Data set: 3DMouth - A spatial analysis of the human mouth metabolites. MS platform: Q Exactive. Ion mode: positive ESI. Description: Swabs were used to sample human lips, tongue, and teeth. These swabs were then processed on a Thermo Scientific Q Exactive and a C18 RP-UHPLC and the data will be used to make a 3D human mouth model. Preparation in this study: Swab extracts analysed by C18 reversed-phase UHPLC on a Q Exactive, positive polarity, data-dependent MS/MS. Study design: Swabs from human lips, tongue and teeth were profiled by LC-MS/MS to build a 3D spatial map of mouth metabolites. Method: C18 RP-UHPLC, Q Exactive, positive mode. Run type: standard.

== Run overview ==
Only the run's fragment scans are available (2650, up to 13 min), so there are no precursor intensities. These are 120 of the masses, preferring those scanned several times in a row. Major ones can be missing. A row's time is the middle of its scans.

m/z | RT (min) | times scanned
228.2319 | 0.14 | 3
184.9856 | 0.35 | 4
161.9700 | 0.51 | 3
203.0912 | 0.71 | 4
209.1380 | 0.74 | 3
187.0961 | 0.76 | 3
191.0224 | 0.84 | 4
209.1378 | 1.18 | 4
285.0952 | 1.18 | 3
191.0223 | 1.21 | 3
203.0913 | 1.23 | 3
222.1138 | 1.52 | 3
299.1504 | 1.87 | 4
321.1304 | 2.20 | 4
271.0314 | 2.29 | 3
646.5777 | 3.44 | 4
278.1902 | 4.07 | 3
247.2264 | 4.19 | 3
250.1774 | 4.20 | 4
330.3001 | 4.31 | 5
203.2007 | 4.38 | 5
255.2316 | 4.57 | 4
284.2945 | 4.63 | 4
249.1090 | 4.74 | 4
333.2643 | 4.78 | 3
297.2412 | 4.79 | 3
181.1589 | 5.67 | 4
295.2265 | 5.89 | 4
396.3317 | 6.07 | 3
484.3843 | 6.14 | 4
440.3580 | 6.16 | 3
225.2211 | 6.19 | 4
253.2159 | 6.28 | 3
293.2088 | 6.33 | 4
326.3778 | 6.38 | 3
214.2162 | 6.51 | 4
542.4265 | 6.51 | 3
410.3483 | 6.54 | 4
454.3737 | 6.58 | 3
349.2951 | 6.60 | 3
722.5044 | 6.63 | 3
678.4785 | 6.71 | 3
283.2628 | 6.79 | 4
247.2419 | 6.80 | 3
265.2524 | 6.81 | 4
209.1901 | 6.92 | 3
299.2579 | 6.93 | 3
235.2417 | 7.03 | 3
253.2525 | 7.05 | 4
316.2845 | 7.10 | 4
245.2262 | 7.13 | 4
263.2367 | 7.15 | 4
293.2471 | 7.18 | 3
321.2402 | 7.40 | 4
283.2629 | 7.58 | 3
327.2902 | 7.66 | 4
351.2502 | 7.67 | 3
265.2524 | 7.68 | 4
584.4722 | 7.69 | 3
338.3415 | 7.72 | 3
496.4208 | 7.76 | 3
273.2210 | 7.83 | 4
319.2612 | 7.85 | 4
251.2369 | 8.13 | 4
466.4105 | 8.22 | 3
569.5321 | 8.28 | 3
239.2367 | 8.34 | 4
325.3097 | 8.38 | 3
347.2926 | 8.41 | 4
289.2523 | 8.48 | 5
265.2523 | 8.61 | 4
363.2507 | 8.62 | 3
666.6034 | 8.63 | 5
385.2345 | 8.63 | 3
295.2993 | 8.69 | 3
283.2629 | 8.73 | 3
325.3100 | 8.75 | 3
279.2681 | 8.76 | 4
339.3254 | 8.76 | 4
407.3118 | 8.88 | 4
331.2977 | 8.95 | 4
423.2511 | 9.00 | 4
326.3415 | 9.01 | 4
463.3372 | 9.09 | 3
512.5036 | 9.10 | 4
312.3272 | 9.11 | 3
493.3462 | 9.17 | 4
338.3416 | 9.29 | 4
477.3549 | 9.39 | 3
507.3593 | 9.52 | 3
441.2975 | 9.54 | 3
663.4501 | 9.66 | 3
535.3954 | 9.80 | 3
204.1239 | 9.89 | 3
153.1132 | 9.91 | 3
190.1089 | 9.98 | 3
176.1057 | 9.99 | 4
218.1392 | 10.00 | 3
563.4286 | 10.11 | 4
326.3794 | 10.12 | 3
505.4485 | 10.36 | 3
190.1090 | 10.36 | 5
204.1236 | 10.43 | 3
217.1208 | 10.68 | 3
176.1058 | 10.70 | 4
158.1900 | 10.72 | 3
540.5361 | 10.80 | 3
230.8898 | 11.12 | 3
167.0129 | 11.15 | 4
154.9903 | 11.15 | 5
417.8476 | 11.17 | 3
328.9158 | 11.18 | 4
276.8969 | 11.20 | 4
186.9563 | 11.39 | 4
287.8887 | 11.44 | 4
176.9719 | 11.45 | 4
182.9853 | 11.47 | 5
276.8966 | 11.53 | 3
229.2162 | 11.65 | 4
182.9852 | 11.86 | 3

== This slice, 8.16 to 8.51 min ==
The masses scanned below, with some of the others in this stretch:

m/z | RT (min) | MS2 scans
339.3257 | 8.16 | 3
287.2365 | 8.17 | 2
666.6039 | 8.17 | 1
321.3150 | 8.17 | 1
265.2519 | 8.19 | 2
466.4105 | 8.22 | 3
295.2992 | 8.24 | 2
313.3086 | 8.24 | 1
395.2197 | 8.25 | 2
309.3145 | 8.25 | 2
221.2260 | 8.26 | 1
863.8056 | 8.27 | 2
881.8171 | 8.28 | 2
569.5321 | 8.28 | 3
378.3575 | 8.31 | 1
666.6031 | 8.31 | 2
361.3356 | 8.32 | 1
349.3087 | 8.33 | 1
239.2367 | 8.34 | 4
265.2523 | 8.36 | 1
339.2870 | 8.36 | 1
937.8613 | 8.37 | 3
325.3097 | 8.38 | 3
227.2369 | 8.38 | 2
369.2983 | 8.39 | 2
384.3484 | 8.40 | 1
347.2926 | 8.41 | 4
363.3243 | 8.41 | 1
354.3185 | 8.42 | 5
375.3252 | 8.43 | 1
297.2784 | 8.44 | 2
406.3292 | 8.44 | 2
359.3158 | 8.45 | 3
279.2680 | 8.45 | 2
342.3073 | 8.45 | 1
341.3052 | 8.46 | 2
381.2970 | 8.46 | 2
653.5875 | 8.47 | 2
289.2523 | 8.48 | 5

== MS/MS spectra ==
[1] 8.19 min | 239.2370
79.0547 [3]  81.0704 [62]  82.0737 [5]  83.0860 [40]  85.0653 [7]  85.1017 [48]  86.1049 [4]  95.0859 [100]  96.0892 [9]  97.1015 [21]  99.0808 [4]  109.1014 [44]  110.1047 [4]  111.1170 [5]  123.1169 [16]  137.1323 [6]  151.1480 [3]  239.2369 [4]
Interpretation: Ion formula C16H31O+; adduct and structure open. Likely class: Fatty Acyls.
Peak formulas, by exact mass:
- 81.0704 C6H9+
- 83.0860 C6H11+
- 85.0653 C5H9O+
- 85.1017 C6H13+
- 95.0859 C7H11+
- 97.1015 C7H13+
- 109.1014 C8H13+
- 111.1170 C8H15+
- 137.1323 C10H17+
- 239.2369 precursor

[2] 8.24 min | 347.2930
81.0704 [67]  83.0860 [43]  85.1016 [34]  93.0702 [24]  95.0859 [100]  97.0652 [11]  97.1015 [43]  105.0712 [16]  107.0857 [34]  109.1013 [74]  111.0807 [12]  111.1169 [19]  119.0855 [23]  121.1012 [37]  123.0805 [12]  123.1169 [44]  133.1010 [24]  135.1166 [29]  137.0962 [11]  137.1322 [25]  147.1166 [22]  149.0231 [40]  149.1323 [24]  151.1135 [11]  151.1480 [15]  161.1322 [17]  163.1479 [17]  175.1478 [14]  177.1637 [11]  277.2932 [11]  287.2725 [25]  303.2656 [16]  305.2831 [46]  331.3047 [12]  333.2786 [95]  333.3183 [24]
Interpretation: Level 4: C23H39O2+.
Peak formulas, by exact mass:
- 81.0704 C6H9+
- 83.0860 C6H11+
- 85.1016 C6H13+
- 93.0702 C7H9+
- 95.0859 C7H11+
- 97.0652 C6H9O+
- 97.1015 C7H13+
- 107.0857 C8H11+
- 109.1013 C8H13+
- 111.0807 C7H11O+
- 111.1169 C8H15+
- 119.0855 C9H11+
- 121.1012 C9H13+
- 123.0805 C8H11O+
- 133.1010 C10H13+
- 135.1166 C10H15+
- 137.0962 C9H13O+
- 137.1322 C10H17+
- 147.1166 C11H15+
- 149.1323 C11H17+
- 151.1480 C11H19+
- 161.1322 C12H17+
- 163.1479 C12H19+
- 175.1478 C13H19+
- 177.1637 C13H21+
- 333.2786 C22H37O2+

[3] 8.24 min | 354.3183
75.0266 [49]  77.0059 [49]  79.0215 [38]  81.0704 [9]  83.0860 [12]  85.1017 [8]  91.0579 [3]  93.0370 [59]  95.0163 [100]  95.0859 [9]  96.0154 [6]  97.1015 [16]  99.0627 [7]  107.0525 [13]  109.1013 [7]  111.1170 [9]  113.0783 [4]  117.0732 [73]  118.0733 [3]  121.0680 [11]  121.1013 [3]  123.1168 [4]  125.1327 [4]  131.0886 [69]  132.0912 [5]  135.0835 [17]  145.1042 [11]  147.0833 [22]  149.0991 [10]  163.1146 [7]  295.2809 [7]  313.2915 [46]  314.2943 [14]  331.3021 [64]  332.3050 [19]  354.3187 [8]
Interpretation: By mass alone: 111.1170 C8H15+, 109.1013 C8H13+, 97.1015 C7H13+, 95.0859 C7H11+, 85.1017 C6H13+, 83.0860 C6H11+, 81.0704 C6H9+.

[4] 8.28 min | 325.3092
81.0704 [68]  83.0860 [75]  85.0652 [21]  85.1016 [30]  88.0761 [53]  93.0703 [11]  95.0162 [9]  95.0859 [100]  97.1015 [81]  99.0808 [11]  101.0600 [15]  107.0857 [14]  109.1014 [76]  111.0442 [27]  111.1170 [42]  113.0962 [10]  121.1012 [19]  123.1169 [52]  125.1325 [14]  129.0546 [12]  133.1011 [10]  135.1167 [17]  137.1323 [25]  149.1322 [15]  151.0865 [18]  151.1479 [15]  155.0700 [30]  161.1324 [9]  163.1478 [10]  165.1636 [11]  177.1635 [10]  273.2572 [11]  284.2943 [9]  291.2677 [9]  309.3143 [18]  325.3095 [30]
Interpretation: Ion C21H41O2+, likely [M+H]+ of C21H40O2; structure open.
Peak formulas, by exact mass:
- 81.0704 C6H9+
- 83.0860 C6H11+
- 85.0652 C5H9O+
- 85.1016 C6H13+
- 93.0703 C7H9+
- 95.0859 C7H11+
- 97.1015 C7H13+
- 99.0808 C6H11O+
- 101.0600 C5H9O2+
- 107.0857 C8H11+
- 109.1014 C8H13+
- 111.1170 C8H15+
- 113.0962 C7H13O+
- 121.1012 C9H13+
- 125.1325 C9H17+
- 133.1011 C10H13+
- 135.1167 C10H15+
- 137.1323 C10H17+
- 149.1322 C11H17+
- 151.1479 C11H19+
- 161.1324 C12H17+
- 163.1478 C12H19+
- 165.1636 C12H21+
- 177.1635 C13H21+
- 273.2572 C20H33+
- 291.2677 C20H35O+
- 325.3095 precursor

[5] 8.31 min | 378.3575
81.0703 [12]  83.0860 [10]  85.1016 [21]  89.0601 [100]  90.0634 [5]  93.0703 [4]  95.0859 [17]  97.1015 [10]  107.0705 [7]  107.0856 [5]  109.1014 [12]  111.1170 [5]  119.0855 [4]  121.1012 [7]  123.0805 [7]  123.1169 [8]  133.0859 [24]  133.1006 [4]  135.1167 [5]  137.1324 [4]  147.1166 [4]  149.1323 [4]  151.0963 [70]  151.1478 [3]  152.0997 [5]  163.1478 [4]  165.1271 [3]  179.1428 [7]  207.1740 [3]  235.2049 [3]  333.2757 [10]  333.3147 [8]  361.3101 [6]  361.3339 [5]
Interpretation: Tentatively 2-[2-(2-pentadecoxyethoxy)ethoxy]ethanol, CCCCCCCCCCCCCCCOCCOCCOCCO or a related isomer (C21H44O4, [M+NH4]+). Likely class: Organooxygen compounds.
Peak formulas, by exact mass:
- 81.0703 C6H9+
- 83.0860 C6H11+
- 85.1016 C6H13+
- 93.0703 C7H9+
- 95.0859 C7H11+
- 97.1015 C7H13+
- 107.0705 C4H11O3+
- 107.0856 C8H11+
- 109.1014 C8H13+
- 111.1170 C8H15+
- 121.1012 C9H13+
- 123.0805 C8H11O+
- 135.1167 C10H15+
- 137.1324 C10H17+
- 149.1323 C11H17+
- 151.0963 C6H15O4+
- 179.1428 C12H19O+

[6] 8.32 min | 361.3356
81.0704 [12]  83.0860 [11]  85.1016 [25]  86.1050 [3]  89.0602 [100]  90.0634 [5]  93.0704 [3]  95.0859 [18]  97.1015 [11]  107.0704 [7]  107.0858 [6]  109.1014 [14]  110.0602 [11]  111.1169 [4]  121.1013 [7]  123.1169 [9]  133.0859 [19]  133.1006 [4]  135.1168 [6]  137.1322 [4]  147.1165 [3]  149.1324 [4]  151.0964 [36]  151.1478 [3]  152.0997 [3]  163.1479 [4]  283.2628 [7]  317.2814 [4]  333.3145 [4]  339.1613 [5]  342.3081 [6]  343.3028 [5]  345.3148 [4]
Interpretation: By mass alone: 135.1168 C10H15+, 133.0859 C6H13O3+, 121.1013 C9H13+, 110.0602 C6H8NO+, 109.1014 C8H13+, 107.0858 C8H11+, 107.0704 C4H11O3+, 97.1015 C7H13+, 95.0859 C7H11+, 89.0602 C4H9O2+, 85.1016 C6H13+, 83.0860 C6H11+, 81.0704 C6H9+. Possible markers: 133.0859 (polyethylene glycol unit), 89.0602 (polyethylene glycol unit).

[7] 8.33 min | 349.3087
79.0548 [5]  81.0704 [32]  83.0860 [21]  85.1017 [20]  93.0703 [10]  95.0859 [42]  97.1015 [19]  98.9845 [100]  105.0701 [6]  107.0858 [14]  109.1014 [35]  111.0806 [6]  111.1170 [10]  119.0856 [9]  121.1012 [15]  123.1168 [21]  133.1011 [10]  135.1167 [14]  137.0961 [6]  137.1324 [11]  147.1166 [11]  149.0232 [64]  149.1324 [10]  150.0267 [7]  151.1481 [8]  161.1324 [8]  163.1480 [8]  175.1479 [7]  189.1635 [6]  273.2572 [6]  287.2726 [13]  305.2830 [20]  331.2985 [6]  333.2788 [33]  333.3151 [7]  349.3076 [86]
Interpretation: By mass alone: 163.1480 C12H19+, 161.1324 C12H17+, 151.1481 C11H19+, 149.1324 C11H17+, 147.1166 C11H15+, 137.1324 C10H17+, 137.0961 C9H13O+, 135.1167 C10H15+, 133.1011 C10H13+, 121.1012 C9H13+, 119.0856 C9H11+, 111.1170 C8H15+, 111.0806 C7H11O+, 109.1014 C8H13+, 107.0858 C8H11+, 105.0701 C8H9+, 97.1015 C7H13+, 95.0859 C7H11+, 93.0703 C7H9+, 85.1017 C6H13+, 83.0860 C6H11+, 81.0704 C6H9+, 79.0548 C6H7+.

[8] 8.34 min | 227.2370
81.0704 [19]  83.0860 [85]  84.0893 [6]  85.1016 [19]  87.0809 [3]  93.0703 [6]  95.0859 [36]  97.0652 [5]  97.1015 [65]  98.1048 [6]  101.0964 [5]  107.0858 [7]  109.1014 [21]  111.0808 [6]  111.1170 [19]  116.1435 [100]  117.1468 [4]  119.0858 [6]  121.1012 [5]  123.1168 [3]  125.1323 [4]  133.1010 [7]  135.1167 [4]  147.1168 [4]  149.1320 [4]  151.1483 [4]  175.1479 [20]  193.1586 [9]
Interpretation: Ion formula C15H31O+; adduct and structure open.
Peak formulas, by exact mass:
- 81.0704 C6H9+
- 83.0860 C6H11+
- 85.1016 C6H13+
- 95.0859 C7H11+
- 97.1015 C7H13+
- 101.0964 C6H13O+
- 109.1014 C8H13+
- 111.1170 C8H15+

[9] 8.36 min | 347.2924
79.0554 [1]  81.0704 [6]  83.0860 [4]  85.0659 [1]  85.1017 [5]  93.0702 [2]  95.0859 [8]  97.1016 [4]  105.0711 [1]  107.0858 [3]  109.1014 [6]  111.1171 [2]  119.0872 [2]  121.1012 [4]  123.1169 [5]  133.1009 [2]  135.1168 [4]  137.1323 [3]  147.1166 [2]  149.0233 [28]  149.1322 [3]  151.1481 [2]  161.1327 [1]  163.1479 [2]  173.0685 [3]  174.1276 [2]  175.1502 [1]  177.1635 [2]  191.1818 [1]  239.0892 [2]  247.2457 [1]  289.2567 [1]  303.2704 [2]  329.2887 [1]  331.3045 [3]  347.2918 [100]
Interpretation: Elutes with scan 4, and the two masses fit one molecule, C21H40O2, as [M+H]+ there and [M+Na]+ here. That would make the ion C21H40NaO2+.
Peak formulas, by exact mass:
- 81.0704 C6H9+
- 83.0860 C6H11+
- 85.0659 C5H9O+
- 85.1017 C6H13+
- 93.0702 C7H9+
- 95.0859 C7H11+
- 97.1016 C7H13+
- 107.0858 C8H11+
- 109.1014 C8H13+
- 111.1171 C8H15+
- 121.1012 C9H13+
- 133.1009 C10H13+
- 135.1168 C10H15+
- 137.1323 C10H17+
- 147.1166 C11H15+
- 149.1322 C11H17+
- 151.1481 C11H19+
- 161.1327 C12H17+
- 163.1479 C12H19+
- 177.1635 C13H21+
- 347.2918 precursor

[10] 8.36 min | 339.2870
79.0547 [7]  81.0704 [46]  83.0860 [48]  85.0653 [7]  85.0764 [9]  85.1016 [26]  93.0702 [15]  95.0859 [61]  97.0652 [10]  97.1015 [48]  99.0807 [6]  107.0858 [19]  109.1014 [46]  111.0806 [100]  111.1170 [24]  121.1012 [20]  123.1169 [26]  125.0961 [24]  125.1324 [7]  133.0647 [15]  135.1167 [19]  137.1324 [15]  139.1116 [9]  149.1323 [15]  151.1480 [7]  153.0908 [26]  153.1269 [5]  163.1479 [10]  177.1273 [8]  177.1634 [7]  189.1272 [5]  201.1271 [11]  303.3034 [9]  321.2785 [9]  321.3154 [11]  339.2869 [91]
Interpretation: By mass alone: 137.1324 C10H17+, 135.1167 C10H15+, 125.1324 C9H17+, 125.0961 C8H13O+, 121.1012 C9H13+, 111.1170 C8H15+, 111.0806 C7H11O+, 109.1014 C8H13+, 107.0858 C8H11+, 99.0807 C6H11O+, 97.1015 C7H13+, 97.0652 C6H9O+, 95.0859 C7H11+, 93.0702 C7H9+, 85.1016 C6H13+, 85.0764 C4H9N2+, 85.0653 C5H9O+, 83.0860 C6H11+, 81.0704 C6H9+, 79.0547 C6H7+. Ranked ion formulas (unconfirmed): C19H40NaO3+, score 0.17.

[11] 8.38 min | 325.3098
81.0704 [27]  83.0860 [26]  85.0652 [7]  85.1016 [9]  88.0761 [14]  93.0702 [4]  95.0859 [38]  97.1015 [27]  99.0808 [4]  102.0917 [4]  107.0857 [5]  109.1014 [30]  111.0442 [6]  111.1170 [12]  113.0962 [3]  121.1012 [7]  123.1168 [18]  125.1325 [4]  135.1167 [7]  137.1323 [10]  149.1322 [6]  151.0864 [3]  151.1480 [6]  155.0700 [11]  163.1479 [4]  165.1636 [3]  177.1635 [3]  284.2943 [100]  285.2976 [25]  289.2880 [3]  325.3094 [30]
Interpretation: Ion C21H41O2+, likely [M+H]+ of C21H40O2; structure open.
Peak formulas, by exact mass:
- 81.0704 C6H9+
- 83.0860 C6H11+
- 85.0652 C5H9O+
- 85.1016 C6H13+
- 93.0702 C7H9+
- 95.0859 C7H11+
- 97.1015 C7H13+
- 107.0857 C8H11+
- 109.1014 C8H13+
- 111.1170 C8H15+
- 121.1012 C9H13+
- 135.1167 C10H15+
- 137.1323 C10H17+
- 149.1322 C11H17+
- 151.1480 C11H19+
- 163.1479 C12H19+
- 325.3094 precursor

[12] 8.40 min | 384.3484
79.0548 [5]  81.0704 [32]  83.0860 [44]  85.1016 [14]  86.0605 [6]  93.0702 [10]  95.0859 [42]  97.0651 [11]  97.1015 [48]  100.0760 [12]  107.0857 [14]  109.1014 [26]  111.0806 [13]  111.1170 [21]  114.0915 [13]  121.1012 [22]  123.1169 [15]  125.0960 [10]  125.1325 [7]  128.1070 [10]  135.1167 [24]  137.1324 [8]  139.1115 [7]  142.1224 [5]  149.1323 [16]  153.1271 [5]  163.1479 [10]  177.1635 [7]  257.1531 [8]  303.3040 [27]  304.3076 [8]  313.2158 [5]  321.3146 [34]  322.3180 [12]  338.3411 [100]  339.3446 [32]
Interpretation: Ion C23H46NO3+, likely [M+H]+ of C23H45NO3; structure open.
Peak formulas, by exact mass:
- 79.0548 C6H7+
- 81.0704 C6H9+
- 83.0860 C6H11+
- 85.1016 C6H13+
- 86.0605 C4H8NO+
- 93.0702 C7H9+
- 95.0859 C7H11+
- 97.0651 C6H9O+
- 97.1015 C7H13+
- 100.0760 C5H10NO+
- 107.0857 C8H11+
- 109.1014 C8H13+
- 111.0806 C7H11O+
- 111.1170 C8H15+
- 114.0915 C6H12NO+
- 121.1012 C9H13+
- 125.0960 C8H13O+
- 125.1325 C9H17+
- 128.1070 C7H14NO+
- 135.1167 C10H15+
- 137.1324 C10H17+
- 139.1115 C9H15O+
- 142.1224 C8H16NO+
- 149.1323 C11H17+
- 153.1271 C10H17O+
- 163.1479 C12H19+
- 177.1635 C13H21+
- 303.3040 C22H39+
- 321.3146 C22H41O+
- 338.3411 C22H44NO+

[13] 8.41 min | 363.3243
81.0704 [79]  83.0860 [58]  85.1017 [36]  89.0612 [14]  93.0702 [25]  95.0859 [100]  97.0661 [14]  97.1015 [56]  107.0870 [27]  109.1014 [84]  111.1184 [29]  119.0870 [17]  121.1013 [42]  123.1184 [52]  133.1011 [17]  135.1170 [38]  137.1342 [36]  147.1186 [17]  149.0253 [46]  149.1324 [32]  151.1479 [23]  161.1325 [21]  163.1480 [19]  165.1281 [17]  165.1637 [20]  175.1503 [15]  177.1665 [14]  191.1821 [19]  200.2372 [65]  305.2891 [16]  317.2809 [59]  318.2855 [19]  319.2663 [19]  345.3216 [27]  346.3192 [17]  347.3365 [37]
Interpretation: By mass alone: 165.1637 C12H21+, 163.1480 C12H19+, 161.1325 C12H17+, 151.1479 C11H19+, 149.1324 C11H17+, 135.1170 C10H15+, 133.1011 C10H13+, 121.1013 C9H13+, 109.1014 C8H13+, 97.1015 C7H13+, 95.0859 C7H11+, 93.0702 C7H9+, 85.1017 C6H13+, 83.0860 C6H11+, 81.0704 C6H9+. Ranked ion formulas (unconfirmed): C24H43O2+, score 0.12.

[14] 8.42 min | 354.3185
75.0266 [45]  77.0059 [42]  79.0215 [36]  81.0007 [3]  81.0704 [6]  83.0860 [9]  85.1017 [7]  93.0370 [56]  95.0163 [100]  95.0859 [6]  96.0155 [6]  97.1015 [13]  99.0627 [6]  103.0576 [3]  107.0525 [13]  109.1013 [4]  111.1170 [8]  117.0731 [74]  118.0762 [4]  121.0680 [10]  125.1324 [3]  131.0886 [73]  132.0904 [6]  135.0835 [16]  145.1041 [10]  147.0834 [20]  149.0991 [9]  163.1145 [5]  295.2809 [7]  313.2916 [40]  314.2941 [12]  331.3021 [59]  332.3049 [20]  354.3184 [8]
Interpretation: By mass alone: 111.1170 C8H15+, 97.1015 C7H13+, 95.0859 C7H11+, 85.1017 C6H13+, 83.0860 C6H11+, 81.0704 C6H9+.

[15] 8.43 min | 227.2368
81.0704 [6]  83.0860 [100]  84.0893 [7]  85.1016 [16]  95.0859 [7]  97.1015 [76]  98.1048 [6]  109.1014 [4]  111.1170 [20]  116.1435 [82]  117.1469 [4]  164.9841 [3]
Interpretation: Ion formula C15H31O+; adduct and structure open.
Peak formulas, by exact mass:
- 81.0704 C6H9+
- 83.0860 C6H11+
- 85.1016 C6H13+
- 95.0859 C7H11+
- 97.1015 C7H13+
- 109.1014 C8H13+
- 111.1170 C8H15+

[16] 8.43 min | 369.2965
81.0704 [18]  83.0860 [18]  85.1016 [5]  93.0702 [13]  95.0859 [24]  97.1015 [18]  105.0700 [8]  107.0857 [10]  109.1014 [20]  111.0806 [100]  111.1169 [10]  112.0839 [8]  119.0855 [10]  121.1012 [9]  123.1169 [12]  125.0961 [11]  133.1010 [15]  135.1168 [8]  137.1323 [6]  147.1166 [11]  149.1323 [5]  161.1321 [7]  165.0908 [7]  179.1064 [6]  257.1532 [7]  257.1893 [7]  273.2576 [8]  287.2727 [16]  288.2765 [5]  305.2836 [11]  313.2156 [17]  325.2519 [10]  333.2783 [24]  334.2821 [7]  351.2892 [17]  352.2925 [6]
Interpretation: By mass alone: 161.1321 C12H17+, 149.1323 C11H17+, 147.1166 C11H15+, 137.1323 C10H17+, 135.1168 C10H15+, 133.1010 C10H13+, 125.0961 C8H13O+, 121.1012 C9H13+, 119.0855 C9H11+, 111.1169 C8H15+, 111.0806 C7H11O+, 109.1014 C8H13+, 107.0857 C8H11+, 105.0700 C8H9+, 97.1015 C7H13+, 95.0859 C7H11+, 93.0702 C7H9+, 85.1016 C6H13+, 83.0860 C6H11+, 81.0704 C6H9+. Ranked ion formulas (unconfirmed): C20H42NaO4+, score 0.08.

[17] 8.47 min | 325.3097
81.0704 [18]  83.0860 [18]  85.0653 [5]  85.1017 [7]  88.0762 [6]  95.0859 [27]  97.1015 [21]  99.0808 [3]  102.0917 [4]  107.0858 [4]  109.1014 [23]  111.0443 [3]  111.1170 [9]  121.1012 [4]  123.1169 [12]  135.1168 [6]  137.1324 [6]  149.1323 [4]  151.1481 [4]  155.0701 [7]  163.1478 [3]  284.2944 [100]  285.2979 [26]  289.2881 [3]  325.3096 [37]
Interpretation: Ion C21H41O2+, likely [M+H]+ of C21H40O2; structure open.

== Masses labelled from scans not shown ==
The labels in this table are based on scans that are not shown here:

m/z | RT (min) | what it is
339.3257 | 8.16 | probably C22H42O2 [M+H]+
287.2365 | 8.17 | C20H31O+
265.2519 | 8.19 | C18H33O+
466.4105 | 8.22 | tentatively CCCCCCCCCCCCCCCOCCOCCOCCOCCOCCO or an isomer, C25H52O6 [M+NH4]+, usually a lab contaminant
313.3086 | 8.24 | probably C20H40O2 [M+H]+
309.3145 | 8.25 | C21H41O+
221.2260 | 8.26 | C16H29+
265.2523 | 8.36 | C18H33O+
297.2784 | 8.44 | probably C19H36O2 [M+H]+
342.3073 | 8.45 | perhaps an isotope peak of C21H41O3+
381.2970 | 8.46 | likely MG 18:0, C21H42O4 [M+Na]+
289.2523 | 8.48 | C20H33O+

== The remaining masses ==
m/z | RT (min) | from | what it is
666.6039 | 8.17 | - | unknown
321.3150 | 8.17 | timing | probably [M+H-H2O]+ of the molecule that gives 339.3257 (C22H42O2)
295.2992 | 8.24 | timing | probably [M+H-H2O]+ of the molecule that gives 313.3086 (C20H40O2)
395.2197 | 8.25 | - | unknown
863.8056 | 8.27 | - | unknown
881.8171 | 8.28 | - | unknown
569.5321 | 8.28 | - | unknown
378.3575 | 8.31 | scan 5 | tentatively 2-[2-(2-pentadecoxyethoxy)ethoxy]ethanol or an isomer, C21H44O4 [M+NH4]+, usually a lab contaminant
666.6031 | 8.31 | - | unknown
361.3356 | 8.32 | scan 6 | unknown
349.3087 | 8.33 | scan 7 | unknown
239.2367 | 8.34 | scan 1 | C16H31O+
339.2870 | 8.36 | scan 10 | unknown
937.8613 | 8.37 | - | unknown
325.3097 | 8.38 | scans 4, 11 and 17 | probably C21H40O2 [M+H]+
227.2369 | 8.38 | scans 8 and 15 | C15H31O+
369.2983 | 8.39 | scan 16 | unknown
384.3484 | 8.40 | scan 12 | probably C23H45NO3 [M+H]+
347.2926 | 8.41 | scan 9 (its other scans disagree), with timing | probably [M+Na]+ of the molecule that gives 325.3097 (C21H40O2)
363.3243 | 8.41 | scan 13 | unknown
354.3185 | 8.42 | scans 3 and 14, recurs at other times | unknown (perhaps background, or a peak's tail)
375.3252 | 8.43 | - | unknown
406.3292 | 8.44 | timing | probably [M+Na]+ of the molecule that gives 384.3484 (C23H45NO3)
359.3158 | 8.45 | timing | probably [M+H]+ of the molecule that gives 381.2970 (likely MG 18:0)
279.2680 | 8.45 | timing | probably [M+H-H2O]+ of the molecule that gives 297.2784 (C19H36O2)
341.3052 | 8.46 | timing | probably [M+H-H2O]+ of the molecule that gives 381.2970 (likely MG 18:0)
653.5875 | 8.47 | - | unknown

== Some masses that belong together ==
- At 8.16 min, 2 masses probably come from one molecule, C22H42O2: 339.3257 [M+H]+ and 321.3150 [M+H-H2O]+.
- At 8.24 min, 2 masses probably come from one molecule, C20H40O2: 313.3086 [M+H]+ and 295.2992 [M+H-H2O]+.
- At 8.38 min, 2 masses probably come from one molecule, C21H40O2: 325.3097 [M+H]+ and 347.2926 [M+Na]+.
- At 8.40 min, 2 masses probably come from one molecule, C23H45NO3: 384.3484 [M+H]+ and 406.3292 [M+Na]+.
- At 8.44 min, 2 masses probably come from one molecule, C19H36O2: 297.2784 [M+H]+ and 279.2680 [M+H-H2O]+.
- At 8.46 min, 3 masses probably come from one molecule, likely MG 18:0 (C21H42O4): 381.2970 [M+Na]+, 359.3158 [M+H]+ and 341.3052 [M+H-H2O]+.